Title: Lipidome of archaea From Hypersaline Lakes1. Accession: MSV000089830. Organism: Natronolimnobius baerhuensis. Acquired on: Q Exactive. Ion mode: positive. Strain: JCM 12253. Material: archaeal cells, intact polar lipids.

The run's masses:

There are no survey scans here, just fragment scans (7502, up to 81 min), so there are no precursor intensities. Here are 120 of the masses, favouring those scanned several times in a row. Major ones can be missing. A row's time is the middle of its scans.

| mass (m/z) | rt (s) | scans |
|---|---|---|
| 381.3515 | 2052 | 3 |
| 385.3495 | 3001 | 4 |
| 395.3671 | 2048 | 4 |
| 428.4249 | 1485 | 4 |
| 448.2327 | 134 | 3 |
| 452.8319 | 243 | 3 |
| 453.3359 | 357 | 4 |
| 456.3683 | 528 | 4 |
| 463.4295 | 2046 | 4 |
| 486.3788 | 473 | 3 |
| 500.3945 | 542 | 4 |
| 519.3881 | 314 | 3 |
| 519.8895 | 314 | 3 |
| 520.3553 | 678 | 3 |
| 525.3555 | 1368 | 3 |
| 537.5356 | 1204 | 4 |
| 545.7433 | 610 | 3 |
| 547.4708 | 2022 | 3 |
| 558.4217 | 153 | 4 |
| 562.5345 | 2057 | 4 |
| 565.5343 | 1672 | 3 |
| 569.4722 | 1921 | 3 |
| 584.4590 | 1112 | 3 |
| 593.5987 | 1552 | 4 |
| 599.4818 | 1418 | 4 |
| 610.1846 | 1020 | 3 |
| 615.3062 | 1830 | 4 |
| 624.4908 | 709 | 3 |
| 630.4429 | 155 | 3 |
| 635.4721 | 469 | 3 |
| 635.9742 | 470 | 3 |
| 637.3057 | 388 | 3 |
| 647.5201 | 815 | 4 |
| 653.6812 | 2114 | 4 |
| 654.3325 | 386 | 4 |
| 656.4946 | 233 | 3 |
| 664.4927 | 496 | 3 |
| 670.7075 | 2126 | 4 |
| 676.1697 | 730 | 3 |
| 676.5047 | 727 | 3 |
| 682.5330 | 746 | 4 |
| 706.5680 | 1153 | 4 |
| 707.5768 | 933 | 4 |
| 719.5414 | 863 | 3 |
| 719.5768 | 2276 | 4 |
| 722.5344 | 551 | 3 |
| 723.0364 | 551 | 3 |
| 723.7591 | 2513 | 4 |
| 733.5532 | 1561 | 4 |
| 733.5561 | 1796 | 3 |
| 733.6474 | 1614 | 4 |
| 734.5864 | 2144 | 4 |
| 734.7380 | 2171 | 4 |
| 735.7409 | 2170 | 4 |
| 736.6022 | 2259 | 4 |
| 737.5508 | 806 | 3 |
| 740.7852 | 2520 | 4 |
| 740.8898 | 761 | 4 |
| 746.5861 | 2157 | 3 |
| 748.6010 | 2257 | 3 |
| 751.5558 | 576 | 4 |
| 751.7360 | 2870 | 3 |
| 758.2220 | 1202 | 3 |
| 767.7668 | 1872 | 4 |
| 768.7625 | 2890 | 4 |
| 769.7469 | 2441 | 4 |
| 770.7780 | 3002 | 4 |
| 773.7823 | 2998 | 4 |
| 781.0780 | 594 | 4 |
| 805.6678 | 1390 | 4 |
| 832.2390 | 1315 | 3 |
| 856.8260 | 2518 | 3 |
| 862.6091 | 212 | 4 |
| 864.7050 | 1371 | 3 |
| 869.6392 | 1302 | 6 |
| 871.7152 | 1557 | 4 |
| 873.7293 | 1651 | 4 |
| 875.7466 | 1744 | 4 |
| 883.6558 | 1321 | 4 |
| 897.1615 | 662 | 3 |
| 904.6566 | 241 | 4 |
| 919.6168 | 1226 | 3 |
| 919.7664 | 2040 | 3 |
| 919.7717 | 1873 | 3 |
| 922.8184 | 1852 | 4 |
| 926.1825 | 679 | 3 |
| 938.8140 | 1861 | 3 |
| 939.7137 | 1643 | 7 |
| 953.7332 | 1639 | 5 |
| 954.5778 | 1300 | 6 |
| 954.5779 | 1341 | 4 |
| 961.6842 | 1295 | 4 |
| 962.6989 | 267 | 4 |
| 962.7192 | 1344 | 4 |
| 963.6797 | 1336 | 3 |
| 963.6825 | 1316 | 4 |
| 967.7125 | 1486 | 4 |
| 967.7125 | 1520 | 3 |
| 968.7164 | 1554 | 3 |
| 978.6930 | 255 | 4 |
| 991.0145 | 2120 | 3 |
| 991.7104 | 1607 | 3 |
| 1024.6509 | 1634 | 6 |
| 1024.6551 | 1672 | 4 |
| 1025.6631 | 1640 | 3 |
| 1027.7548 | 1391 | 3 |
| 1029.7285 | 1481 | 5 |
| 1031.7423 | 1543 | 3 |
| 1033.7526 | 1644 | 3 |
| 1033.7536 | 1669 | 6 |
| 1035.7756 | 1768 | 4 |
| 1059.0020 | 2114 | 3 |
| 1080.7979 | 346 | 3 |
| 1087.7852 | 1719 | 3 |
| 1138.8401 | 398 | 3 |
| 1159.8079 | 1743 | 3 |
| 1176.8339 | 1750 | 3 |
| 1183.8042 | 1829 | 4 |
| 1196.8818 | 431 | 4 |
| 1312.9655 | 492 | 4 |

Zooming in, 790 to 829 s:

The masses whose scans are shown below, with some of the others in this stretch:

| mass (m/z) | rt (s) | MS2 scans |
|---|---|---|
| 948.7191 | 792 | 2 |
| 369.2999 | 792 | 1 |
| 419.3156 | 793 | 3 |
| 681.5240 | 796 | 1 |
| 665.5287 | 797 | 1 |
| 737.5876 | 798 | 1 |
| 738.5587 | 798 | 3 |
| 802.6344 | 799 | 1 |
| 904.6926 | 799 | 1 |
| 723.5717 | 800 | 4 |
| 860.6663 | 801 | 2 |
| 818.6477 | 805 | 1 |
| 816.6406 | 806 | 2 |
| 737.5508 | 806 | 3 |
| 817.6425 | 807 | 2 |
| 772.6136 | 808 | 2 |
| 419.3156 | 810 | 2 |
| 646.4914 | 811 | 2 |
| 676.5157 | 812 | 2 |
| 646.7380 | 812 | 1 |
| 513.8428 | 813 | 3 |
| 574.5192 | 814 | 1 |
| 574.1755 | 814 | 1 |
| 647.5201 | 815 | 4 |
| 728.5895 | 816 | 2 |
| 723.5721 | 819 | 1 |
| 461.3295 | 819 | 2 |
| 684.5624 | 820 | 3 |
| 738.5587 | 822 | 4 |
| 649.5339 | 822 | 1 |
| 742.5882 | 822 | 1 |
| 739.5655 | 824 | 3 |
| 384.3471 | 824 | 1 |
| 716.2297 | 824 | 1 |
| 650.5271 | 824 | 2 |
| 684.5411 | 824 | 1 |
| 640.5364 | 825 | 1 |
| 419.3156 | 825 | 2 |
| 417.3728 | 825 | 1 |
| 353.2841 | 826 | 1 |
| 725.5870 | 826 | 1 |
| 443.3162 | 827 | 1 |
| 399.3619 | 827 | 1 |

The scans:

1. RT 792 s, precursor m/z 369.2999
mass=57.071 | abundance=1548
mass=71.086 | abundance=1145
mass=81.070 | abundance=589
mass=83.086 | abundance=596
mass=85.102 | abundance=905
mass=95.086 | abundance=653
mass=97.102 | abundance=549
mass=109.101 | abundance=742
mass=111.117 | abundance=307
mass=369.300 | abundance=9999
Ion C22H41O4+, likely [M+H]+ of C22H40O4; structure open.
Peaks: 57.071 = C4H9+; 71.086 = C5H11+; 81.070 = C6H9+; 83.086 = C6H11+; 85.102 = C6H13+; 95.086 = C7H11+; 97.102 = C7H13+; 109.101 = C8H13+; 111.117 = C8H15+; 369.300 = C22H41O4+ precursor
Possible structures for C22H40O4 [M+H]+ (probability): [(3S)-2-oxooxolan-3-yl] octadecanoate, CCCCCCCCCCCCCCCCCC(=O)OC1CCOC1=O (27%); something else (73%)

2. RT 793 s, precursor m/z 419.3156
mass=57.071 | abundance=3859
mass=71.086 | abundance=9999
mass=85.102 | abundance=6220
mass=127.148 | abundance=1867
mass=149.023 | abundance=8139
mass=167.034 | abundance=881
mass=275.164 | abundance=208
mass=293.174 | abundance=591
Neutral formula C26H42O4 ([M+H]+); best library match Bis(3,5,5-trimethylhexyl) phthalate, SMILES CC(CCOC(=O)c1ccccc1C(=O)OCCC(C)CC(C)(C)C)CC(C)(C)C. The spectrum does not separate it from Diisononyl phthalate (CC(C)CCCCCCOC(=O)c1ccccc1C(=O)OCCCCCCC(C)C).
Peaks: 57.071 = C4H9+; 71.086 = C5H11+; 85.102 = C6H13+; 127.148 = C9H19+; 149.023 = C8H5O3+; 167.034 = C8H7O4+

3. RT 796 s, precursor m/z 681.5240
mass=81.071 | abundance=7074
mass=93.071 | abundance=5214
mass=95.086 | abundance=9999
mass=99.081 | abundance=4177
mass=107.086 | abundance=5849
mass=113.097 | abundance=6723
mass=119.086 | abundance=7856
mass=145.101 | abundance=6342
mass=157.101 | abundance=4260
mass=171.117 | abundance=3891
Low-mass fragments fit 157.101 C12H13+, 119.086 C9H11+, 113.097 C7H13O+, 107.086 C8H11+, 99.081 C6H11O+, 95.086 C7H11+, 93.071 C7H9+, 81.071 C6H9+.

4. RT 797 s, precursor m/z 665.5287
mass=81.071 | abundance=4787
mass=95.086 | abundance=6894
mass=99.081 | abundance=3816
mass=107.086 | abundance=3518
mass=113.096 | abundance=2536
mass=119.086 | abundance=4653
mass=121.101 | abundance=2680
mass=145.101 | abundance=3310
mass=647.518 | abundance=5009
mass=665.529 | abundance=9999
Low-mass fragments fit 145.101 C11H13+, 121.101 C9H13+, 119.086 C9H11+, 113.096 C7H13O+, 107.086 C8H11+, 99.081 C6H11O+, 95.086 C7H11+, 81.071 C6H9+.

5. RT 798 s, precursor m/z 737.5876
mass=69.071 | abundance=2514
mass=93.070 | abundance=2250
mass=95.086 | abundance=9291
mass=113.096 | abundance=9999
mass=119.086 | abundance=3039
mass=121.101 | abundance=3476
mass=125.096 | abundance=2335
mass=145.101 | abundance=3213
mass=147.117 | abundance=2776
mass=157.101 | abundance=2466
Low-mass fragments fit 145.101 C11H13+, 125.096 C8H13O+, 121.101 C9H13+, 119.086 C9H11+, 113.096 C7H13O+, 95.086 C7H11+, 93.070 C7H9+, 69.071 C5H9+.

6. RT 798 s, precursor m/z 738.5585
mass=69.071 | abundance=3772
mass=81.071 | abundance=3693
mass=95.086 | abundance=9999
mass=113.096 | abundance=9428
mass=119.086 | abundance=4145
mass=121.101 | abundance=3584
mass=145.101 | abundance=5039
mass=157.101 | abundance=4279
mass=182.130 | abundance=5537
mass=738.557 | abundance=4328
Low-mass fragments fit 157.101 C12H13+, 121.101 C9H13+, 119.086 C9H11+, 113.096 C7H13O+, 95.086 C7H11+, 81.071 C6H9+, 69.071 C5H9+.

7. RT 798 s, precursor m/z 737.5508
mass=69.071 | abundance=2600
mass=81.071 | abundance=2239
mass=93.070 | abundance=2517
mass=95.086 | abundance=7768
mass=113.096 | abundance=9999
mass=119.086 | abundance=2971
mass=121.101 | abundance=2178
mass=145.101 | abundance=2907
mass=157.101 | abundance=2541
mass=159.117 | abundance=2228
Low-mass fragments fit 159.117 C12H15+, 157.101 C12H13+, 145.101 C11H13+, 121.101 C9H13+, 119.086 C9H11+, 113.096 C7H13O+, 95.086 C7H11+, 93.070 C7H9+, 81.071 C6H9+, 69.071 C5H9+.

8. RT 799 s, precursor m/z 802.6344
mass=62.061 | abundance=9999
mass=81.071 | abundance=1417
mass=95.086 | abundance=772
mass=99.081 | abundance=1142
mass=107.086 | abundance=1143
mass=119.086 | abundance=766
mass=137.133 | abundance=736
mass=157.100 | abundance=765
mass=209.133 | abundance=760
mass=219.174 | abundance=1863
Low-mass fragments fit 137.133 C10H17+, 119.086 C9H11+, 107.086 C8H11+, 99.081 C6H11O+, 95.086 C7H11+, 81.071 C6H9+.

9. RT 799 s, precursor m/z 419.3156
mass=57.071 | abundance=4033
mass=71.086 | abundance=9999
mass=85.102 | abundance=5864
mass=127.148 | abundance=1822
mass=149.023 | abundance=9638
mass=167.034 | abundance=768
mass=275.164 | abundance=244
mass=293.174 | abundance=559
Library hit: Bis(3,5,5-trimethylhexyl) phthalate; C26H42O4; [M+H]+; CC(CCOC(=O)c1ccccc1C(=O)OCCC(C)CC(C)(C)C)CC(C)(C)C. The isomer Diisononyl phthalate (CC(C)CCCCCCOC(=O)c1ccccc1C(=O)OCCCCCCC(C)C) fits about as well.
Peaks: 57.071 = C4H9+; 71.086 = C5H11+; 85.102 = C6H13+; 127.148 = C9H19+; 149.023 = C8H5O3+; 167.034 = C8H7O4+

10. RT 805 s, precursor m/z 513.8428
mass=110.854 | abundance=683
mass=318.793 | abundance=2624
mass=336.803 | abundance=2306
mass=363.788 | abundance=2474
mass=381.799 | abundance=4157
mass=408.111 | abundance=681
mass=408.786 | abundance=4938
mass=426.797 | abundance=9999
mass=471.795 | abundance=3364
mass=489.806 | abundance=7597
Reads as inorganic or metal-containing ion.

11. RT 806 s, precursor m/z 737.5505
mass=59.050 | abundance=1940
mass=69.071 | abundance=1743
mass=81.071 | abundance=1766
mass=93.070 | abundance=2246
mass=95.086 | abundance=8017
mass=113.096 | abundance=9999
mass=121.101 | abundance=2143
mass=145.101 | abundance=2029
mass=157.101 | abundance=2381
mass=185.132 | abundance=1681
Low-mass fragments fit 145.101 C11H13+, 121.101 C9H13+, 113.096 C7H13O+, 95.086 C7H11+, 93.070 C7H9+, 81.071 C6H9+, 69.071 C5H9+.

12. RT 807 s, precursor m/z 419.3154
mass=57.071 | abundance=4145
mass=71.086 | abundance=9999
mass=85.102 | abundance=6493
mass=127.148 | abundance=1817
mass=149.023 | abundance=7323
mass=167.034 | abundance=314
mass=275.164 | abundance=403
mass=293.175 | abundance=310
Neutral formula C26H42O4 ([M+H]+); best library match Bis(3,5,5-trimethylhexyl) phthalate, SMILES CC(CCOC(=O)c1ccccc1C(=O)OCCC(C)CC(C)(C)C)CC(C)(C)C. The spectrum does not separate it from Diisononyl phthalate (CC(C)CCCCCCOC(=O)c1ccccc1C(=O)OCCCCCCC(C)C).
Peaks: 57.071 = C4H9+; 71.086 = C5H11+; 85.102 = C6H13+; 127.148 = C9H19+; 149.023 = C8H5O3+; 167.034 = C8H7O4+; 275.164 = C17H23O3+

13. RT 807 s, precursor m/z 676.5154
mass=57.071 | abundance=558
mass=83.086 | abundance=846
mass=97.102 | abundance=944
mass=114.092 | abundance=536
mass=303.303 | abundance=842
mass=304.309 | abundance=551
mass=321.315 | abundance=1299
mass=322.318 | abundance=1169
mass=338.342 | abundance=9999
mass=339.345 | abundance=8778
Low-mass fragments fit 114.092 C6H12NO+, 97.102 C7H13+, 83.086 C6H11+.

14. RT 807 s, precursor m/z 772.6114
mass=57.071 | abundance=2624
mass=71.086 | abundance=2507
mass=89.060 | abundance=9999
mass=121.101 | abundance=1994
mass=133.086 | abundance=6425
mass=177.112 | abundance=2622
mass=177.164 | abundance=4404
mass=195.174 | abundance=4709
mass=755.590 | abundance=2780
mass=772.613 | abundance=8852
Ion C40H86NO12+, likely [M+NH4]+ of C40H82O12; structure open. A better scan would help confirm this.
Peaks: 57.071 = C4H9+; 71.086 = C5H11+; 89.060 = C4H9O2+; 121.101 = C9H13+; 133.086 = C6H13O3+; 177.112 = C8H17O4+; 177.164 = C13H21+; 195.174 = C13H23O+; 755.590 = C40H83O12+; 772.613 = C40H86NO12+ precursor
Possible structures for C40H82O12 [M+NH4]+ (probability): CCCCCCCCCCCCCCCCCCOCCOCCOCCOCCOCCOCCOCCOCCOCCOCCOCCO (41%); something else (59%)

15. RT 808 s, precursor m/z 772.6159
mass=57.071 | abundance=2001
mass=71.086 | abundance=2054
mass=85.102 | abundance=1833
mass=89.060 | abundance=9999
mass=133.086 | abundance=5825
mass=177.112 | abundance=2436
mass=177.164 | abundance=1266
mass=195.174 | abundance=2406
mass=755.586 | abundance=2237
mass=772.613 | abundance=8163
Ion C40H86NO12+, likely [M+NH4]+ of C40H82O12; structure open.
Peaks: 57.071 = C4H9+; 71.086 = C5H11+; 85.102 = C6H13+; 89.060 = C4H9O2+; 133.086 = C6H13O3+; 177.112 = C8H17O4+; 177.164 = C13H21+; 195.174 = C13H23O+; 772.613 = C40H86NO12+ precursor
Possible structures for C40H82O12 [M+NH4]+ (probability): CCCCCCCCCCCCCCCCCCOCCOCCOCCOCCOCCOCCOCCOCCOCCOCCOCCO (51%); something else (49%)

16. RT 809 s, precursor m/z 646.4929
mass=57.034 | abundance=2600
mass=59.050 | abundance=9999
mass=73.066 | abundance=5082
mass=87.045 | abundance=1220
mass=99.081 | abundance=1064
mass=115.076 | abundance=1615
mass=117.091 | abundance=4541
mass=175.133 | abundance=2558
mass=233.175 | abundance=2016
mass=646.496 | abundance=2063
Low-mass fragments fit 117.091 C6H13O2+, 115.076 C6H11O2+, 99.081 C6H11O+, 87.045 C4H7O2+, 73.066 C4H9O+.

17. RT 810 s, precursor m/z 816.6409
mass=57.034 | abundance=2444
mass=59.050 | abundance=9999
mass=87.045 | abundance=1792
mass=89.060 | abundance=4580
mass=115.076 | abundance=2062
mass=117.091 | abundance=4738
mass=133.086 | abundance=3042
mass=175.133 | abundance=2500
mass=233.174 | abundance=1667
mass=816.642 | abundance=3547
Ion C42H90NO13+, likely [M+NH4]+ of C42H86O13; structure open. A better scan would help confirm this.
Peaks: 57.034 = C3H5O+; 59.050 = C3H7O+; 87.045 = C4H7O2+; 89.060 = C4H9O2+; 115.076 = C6H11O2+; 117.091 = C6H13O2+; 133.086 = C6H13O3+; 175.133 = C9H19O3+; 816.642 = C42H90NO13+ precursor

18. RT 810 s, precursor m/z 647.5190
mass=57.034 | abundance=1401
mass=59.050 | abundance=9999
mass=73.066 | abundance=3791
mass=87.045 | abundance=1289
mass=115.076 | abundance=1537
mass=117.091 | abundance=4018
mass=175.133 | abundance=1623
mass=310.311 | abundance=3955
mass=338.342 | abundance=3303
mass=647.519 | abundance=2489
Low-mass fragments fit 117.091 C6H13O2+, 115.076 C6H11O2+, 87.045 C4H7O2+, 73.066 C4H9O+.

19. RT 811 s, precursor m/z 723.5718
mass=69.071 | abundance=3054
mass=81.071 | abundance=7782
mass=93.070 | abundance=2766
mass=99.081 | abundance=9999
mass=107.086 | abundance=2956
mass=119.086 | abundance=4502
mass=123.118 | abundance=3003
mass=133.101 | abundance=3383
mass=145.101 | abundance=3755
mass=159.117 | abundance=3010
Low-mass fragments fit 145.101 C11H13+, 133.101 C10H13+, 123.118 C9H15+, 119.086 C9H11+, 107.086 C8H11+, 99.081 C6H11O+, 93.070 C7H9+, 81.071 C6H9+, 69.071 C5H9+.

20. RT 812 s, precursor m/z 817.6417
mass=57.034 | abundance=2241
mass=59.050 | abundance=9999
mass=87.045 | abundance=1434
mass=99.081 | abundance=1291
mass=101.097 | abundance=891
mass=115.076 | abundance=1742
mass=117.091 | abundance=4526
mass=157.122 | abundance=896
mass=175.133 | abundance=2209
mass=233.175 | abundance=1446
Low-mass fragments fit 117.091 C6H13O2+, 115.076 C6H11O2+, 101.097 C6H13O+, 99.081 C6H11O+, 87.045 C4H7O2+.

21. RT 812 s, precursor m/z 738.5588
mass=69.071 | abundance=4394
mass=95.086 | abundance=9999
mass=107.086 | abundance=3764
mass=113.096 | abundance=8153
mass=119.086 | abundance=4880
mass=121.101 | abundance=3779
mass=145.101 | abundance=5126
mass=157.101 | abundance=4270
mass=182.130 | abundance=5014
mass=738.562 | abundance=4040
Low-mass fragments fit 121.101 C9H13+, 119.086 C9H11+, 113.096 C7H13O+, 107.086 C8H11+, 95.086 C7H11+, 69.071 C5H9+.

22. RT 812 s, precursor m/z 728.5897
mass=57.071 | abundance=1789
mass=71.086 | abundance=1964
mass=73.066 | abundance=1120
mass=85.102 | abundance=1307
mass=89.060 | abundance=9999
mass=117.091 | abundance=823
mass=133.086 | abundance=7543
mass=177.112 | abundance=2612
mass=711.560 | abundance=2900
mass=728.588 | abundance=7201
[M+NH4]+ of C38H78O11; a weak lead is CCCCCCCCCCCCCCCCCCOCCOCCOCCOCCOCCOCCOCCOCCOCCOCCO or something close to it. Class: Organooxygen compounds.
Peaks: 57.071 = C4H9+; 71.086 = C5H11+; 73.066 = C4H9O+; 85.102 = C6H13+; 117.091 = C6H13O2+; 728.588 = C38H82NO11+ precursor

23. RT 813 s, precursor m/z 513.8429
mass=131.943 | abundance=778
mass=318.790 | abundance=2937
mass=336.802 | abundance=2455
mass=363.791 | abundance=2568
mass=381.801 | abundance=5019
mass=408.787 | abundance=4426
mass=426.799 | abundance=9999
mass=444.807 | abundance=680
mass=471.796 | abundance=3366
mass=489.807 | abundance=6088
Reads as inorganic or metal-containing ion.

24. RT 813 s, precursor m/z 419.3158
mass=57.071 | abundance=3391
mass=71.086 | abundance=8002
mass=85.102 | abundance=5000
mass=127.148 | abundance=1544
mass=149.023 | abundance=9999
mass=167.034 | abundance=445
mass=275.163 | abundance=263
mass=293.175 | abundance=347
Low-mass fragments fit 127.148 C9H19+, 85.102 C6H13+, 71.086 C5H11+.

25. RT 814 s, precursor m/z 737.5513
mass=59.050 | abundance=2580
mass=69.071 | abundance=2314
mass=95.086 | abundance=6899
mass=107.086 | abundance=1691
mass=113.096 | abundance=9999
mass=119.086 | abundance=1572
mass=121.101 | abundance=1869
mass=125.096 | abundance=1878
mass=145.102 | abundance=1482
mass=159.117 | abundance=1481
Low-mass fragments fit 145.102 C11H13+, 125.096 C8H13O+, 121.101 C9H13+, 119.086 C9H11+, 113.096 C7H13O+, 107.086 C8H11+, 95.086 C7H11+. Candidate ion formulas, none certain: C50H73O4+, score 0.38.

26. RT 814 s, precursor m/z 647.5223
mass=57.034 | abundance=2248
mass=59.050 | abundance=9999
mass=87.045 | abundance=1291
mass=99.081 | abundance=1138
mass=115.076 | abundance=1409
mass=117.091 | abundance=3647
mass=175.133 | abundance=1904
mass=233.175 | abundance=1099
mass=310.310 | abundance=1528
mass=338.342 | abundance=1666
Low-mass fragments fit 117.091 C6H13O2+, 115.076 C6H11O2+, 99.081 C6H11O+, 87.045 C4H7O2+.

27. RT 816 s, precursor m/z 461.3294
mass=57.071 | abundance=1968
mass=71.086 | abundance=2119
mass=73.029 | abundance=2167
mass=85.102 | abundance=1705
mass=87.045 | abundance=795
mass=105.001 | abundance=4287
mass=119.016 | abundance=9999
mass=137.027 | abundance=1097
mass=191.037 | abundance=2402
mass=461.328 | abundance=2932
Ion C25H49O5S+, likely [M+H]+ of C25H48O5S; structure open.
Peaks: 57.071 = C4H9+; 71.086 = C5H11+; 73.029 = C3H5O2+; 85.102 = C6H13+; 87.045 = C4H7O2+; 105.001 = C3H5O2S+; 119.016 = C4H7O2S+; 137.027 = C4H9O3S+; 191.037 = C7H11O4S+; 461.328 = C25H49O5S+ precursor
Possible structures for C25H48O5S [M+H]+ (probability): CCCCCCCCCCCCCCCCCCOC(=O)CCS(=O)CCC(=O)OC (in silico) (19%); something else (81%)

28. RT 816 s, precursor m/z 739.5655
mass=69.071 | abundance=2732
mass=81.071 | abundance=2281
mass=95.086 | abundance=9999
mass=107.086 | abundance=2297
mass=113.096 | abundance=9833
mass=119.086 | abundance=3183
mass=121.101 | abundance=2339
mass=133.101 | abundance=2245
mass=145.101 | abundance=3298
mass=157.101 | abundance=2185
Candidate ion formulas, none certain: C50H75O4+, score 0.50. Top candidate: [M+H]+ of C50H74O4. If C50H75O4+: assigned product ions: 157.101 C12H13+, 145.101 C11H13+, 133.101 C10H13+, 121.101 C9H13+, 119.086 C9H11+, 113.096 C7H13O+, 107.086 C8H11+, 95.086 C7H11+, 81.071 C6H9+, 69.071 C5H9+.

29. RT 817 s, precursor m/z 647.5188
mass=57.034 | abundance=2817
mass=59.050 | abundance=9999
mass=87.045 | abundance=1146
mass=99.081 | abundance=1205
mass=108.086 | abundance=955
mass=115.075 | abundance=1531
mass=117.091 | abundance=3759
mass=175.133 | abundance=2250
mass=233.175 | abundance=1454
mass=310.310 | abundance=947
Low-mass fragments fit 117.091 C6H13O2+, 115.075 C6H11O2+, 99.081 C6H11O+, 87.045 C4H7O2+.

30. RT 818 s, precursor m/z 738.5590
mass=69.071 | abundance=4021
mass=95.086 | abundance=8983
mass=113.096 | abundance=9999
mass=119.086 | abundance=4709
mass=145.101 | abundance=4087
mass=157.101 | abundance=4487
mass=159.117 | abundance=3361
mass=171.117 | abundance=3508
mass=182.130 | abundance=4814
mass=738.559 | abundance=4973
Low-mass fragments fit 145.101 C11H13+, 119.086 C9H11+, 113.096 C7H13O+, 95.086 C7H11+, 69.071 C5H9+.

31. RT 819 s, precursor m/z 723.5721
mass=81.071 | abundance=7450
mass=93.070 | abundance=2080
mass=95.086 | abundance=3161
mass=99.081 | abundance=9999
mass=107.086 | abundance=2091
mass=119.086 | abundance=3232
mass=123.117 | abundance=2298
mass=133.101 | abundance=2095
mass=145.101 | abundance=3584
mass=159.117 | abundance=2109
Low-mass fragments fit 159.117 C12H15+, 133.101 C10H13+, 123.117 C9H15+, 119.086 C9H11+, 107.086 C8H11+, 99.081 C6H11O+, 95.086 C7H11+, 93.070 C7H9+, 81.071 C6H9+.

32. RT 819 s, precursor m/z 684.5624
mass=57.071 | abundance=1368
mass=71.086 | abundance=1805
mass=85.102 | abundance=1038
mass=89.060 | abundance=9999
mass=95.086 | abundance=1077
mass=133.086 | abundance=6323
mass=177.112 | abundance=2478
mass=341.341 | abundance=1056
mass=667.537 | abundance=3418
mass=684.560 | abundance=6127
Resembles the [M+NH4]+ spectrum of Polidocanol (CCCCCCCCCCCCOCCOCCOCCOCCOCCOCCOCCOCCOCCO, m/z 600.4681); the precursor differs by +C6H12. 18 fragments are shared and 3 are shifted. So [M+NH4]+ of C36H74O10. The formula is firmer than the structure.
Peaks: 57.071 = C4H9+; 71.086 = C5H11+; 85.102 = C6H13+; 667.537 = C36H75O10+; 684.560 = C36H78NO10+ precursor

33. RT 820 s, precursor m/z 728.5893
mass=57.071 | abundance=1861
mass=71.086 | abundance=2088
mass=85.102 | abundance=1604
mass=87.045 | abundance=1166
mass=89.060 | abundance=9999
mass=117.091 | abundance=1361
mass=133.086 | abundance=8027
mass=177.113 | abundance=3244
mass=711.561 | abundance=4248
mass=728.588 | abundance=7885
[M+NH4]+ of C38H78O11; a weak lead is CCCCCCCCCCCCCCCCCCOCCOCCOCCOCCOCCOCCOCCOCCOCCOCCO or something close to it. Class: Organooxygen compounds.
Peaks: 57.071 = C4H9+; 71.086 = C5H11+; 85.102 = C6H13+; 87.045 = C4H7O2+; 117.091 = C6H13O2+; 728.588 = C38H82NO11+ precursor

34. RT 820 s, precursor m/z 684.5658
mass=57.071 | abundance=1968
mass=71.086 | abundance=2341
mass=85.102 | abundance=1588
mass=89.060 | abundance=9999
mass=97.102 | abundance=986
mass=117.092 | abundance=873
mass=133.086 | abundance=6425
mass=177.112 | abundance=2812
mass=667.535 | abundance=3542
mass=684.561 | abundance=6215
[M+NH4]+ of C36H74O10; a weak lead is CCCCCCCCCCCCCCCCCCOCCOCCOCCOCCOCCOCCOCCOCCOCCO or something close to it.
Peaks: 57.071 = C4H9+; 71.086 = C5H11+; 85.102 = C6H13+; 97.102 = C7H13+; 117.092 = C6H13O2+; 684.561 = C36H78NO10+ precursor
Possible structures for C36H74O10 [M+NH4]+ (probability): CCCCCCCCCCCCCCCCCCOCCOCCOCCOCCOCCOCCOCCOCCOCCO (41%); something else (59%)

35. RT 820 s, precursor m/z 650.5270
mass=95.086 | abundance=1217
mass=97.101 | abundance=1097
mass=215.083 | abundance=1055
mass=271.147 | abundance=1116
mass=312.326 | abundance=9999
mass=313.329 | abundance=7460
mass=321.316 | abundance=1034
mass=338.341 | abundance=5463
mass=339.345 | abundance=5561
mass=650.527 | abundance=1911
Low-mass fragments fit 97.101 C7H13+, 95.086 C7H11+.

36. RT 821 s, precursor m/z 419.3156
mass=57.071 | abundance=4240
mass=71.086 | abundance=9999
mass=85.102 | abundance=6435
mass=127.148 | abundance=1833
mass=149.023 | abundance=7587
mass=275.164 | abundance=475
[M+H]+, C26H42O4, CC(CCOC(=O)c1ccccc1C(=O)OCCC(C)CC(C)(C)C)CC(C)(C)C, Bis(3,5,5-trimethylhexyl) phthalate [level 2] Regioisomers cannot be ruled out by MS2.
Peaks: 57.071 = C4H9+; 71.086 = C5H11+; 85.102 = C6H13+; 127.148 = C9H19+; 149.023 = C8H5O3+

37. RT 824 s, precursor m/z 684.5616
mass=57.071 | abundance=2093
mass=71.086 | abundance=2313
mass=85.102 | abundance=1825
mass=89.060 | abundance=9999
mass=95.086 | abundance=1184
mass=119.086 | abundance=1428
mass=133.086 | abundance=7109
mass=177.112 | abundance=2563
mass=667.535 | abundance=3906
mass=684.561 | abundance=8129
Ion C36H78NO10+, likely [M+NH4]+ of C36H74O10; structure open.
Peaks: 57.071 = C4H9+; 71.086 = C5H11+; 85.102 = C6H13+; 95.086 = C7H11+; 119.086 = C9H11+; 684.561 = C36H78NO10+ precursor
Possible structures for C36H74O10 [M+NH4]+ (probability): CCCCCCCCCCCCCCCCCCOCCOCCOCCOCCOCCOCCOCCOCCOCCO (44%); something else (56%)

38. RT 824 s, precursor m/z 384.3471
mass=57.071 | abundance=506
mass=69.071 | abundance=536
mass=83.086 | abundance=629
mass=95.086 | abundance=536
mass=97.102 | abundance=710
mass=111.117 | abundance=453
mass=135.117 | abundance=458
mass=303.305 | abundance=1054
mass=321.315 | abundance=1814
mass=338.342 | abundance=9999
Ion formula C23H46NO3+; adduct and structure open.

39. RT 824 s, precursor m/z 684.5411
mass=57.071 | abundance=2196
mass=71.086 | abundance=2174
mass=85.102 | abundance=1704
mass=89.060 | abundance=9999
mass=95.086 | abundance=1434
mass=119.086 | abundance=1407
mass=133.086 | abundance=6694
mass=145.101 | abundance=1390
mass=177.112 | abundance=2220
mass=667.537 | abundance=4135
Best ion formula, uncertain: C39H74NO8+.
Peaks: 57.071 = C4H9+; 71.086 = C5H11+; 85.102 = C6H13+; 95.086 = C7H11+; 119.086 = C9H11+; 145.101 = C11H13+

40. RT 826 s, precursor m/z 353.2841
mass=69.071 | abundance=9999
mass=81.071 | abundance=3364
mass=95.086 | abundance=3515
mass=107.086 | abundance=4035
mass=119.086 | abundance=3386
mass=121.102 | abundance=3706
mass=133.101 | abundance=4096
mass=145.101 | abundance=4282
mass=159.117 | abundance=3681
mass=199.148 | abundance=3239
Best ion formula, uncertain: C25H37O+.
Peaks: 69.071 = C5H9+; 81.071 = C6H9+; 95.086 = C7H11+; 107.086 = C8H11+; 119.086 = C9H11+; 121.102 = C9H13+; 133.101 = C10H13+; 145.101 = C11H13+; 159.117 = C12H15+; 199.148 = C15H19+

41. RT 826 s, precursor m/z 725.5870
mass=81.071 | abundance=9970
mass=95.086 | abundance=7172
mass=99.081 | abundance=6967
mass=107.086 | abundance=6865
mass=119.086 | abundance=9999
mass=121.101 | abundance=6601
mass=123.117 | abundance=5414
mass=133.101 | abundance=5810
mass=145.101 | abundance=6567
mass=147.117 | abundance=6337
Candidate ion formulas, none certain: C50H77O3+, score 0.82. Top candidate: [M+H]+ of C50H76O3. If C50H77O3+: peaks explained: 147.117 C11H15+, 145.101 C11H13+, 133.101 C10H13+, 123.117 C9H15+, 121.101 C9H13+, 119.086 C9H11+, 107.086 C8H11+, 99.081 C6H11O+, 95.086 C7H11+, 81.071 C6H9+.

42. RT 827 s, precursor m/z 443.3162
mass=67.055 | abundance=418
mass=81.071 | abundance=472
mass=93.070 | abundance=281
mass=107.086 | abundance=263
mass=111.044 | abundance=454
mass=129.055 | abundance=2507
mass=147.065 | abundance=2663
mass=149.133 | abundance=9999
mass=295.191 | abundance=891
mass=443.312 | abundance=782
Best ion formula, uncertain: C28H43O4+.
Peaks: 67.055 = C5H7+; 81.071 = C6H9+; 111.044 = C6H7O2+; 129.055 = C6H9O3+; 147.065 = C6H11O4+; 149.133 = C11H17+; 295.191 = C17H27O4+; 443.312 = C28H43O4+ precursor
Possible structures for C28H42O4 [M+H]+ (probability): bis(8-tricyclo[5.2.1.02,6]decanylmethyl) hexanedioate, O=C(CCCCC(=O)OCC1CC2CC1C1CCCC21)OCC1CC2CC1C1CCCC21 (34%); something else (66%)

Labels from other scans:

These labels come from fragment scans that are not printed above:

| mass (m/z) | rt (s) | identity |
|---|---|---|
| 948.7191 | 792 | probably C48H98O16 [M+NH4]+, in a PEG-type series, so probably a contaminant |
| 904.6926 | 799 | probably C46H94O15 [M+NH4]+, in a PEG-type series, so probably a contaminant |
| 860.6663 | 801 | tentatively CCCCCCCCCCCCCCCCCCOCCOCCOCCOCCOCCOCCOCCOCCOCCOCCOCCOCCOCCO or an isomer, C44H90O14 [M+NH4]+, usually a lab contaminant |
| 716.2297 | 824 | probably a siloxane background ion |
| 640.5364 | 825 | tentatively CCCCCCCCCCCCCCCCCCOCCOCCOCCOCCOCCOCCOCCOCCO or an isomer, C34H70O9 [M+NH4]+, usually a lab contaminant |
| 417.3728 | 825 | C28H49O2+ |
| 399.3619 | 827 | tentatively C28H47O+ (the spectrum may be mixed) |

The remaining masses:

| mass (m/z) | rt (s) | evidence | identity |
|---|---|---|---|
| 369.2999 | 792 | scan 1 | probably C22H40O4 [M+H]+ |
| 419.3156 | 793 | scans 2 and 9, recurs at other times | putatively Bis(3,5,5-trimethylhexyl) phthalate or an isomer, C26H42O4 [M+H]+, usually a lab contaminant (perhaps background, or a peak's tail) |
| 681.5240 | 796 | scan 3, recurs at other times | unknown (perhaps background, or a peak's tail) |
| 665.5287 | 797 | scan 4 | unknown |
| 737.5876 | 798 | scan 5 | unknown |
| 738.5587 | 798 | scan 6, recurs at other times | unknown (perhaps background, or a peak's tail) |
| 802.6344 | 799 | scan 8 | unknown |
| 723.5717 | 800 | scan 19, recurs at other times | unknown (perhaps background, or a peak's tail) |
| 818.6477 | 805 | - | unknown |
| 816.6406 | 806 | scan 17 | probably C42H86O13 [M+NH4]+, in a PEG-type series, so probably a contaminant |
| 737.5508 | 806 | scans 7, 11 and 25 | unknown |
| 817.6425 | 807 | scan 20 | unknown |
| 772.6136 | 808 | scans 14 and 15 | probably C40H82O12 [M+NH4]+, in a PEG-type series, so probably a contaminant |
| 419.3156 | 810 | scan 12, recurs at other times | putatively Bis(3,5,5-trimethylhexyl) phthalate or an isomer, C26H42O4 [M+H]+, usually a lab contaminant (perhaps background, or a peak's tail) |
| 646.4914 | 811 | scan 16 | unknown |
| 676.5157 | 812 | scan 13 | unknown |
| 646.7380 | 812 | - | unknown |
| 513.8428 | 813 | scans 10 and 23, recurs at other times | probably an inorganic or metal-containing ion (perhaps background, or a peak's tail) |
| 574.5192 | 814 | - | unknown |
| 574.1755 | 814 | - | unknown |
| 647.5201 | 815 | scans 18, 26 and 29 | unknown |
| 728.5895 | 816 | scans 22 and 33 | tentatively CCCCCCCCCCCCCCCCCCOCCOCCOCCOCCOCCOCCOCCOCCOCCOCCO or an isomer, C38H78O11 [M+NH4]+, usually a lab contaminant |
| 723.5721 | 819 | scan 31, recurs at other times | unknown (perhaps background, or a peak's tail) |
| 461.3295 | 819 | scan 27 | probably C25H48O5S [M+H]+ |
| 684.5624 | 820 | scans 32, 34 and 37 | tentatively CCCCCCCCCCCCCCCCCCOCCOCCOCCOCCOCCOCCOCCOCCOCCO or an isomer, C36H74O10 [M+NH4]+, usually a lab contaminant |
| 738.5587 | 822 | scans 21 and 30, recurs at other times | unknown (perhaps background, or a peak's tail) |
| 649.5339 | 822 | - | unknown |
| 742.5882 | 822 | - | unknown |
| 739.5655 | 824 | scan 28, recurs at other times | unknown (perhaps background, or a peak's tail) |
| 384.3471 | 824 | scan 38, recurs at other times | probably C23H46NO3+ (perhaps background, or a peak's tail) |
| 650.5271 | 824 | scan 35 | unknown |
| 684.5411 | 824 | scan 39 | tentatively C39H74NO8+ |
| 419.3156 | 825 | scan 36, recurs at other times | putatively Bis(3,5,5-trimethylhexyl) phthalate or an isomer, C26H42O4 [M+H]+, usually a lab contaminant (perhaps background, or a peak's tail) |
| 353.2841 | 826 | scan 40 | tentatively C25H37O+ |
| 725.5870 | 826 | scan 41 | unknown |
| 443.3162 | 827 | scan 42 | tentatively C28H43O4+ |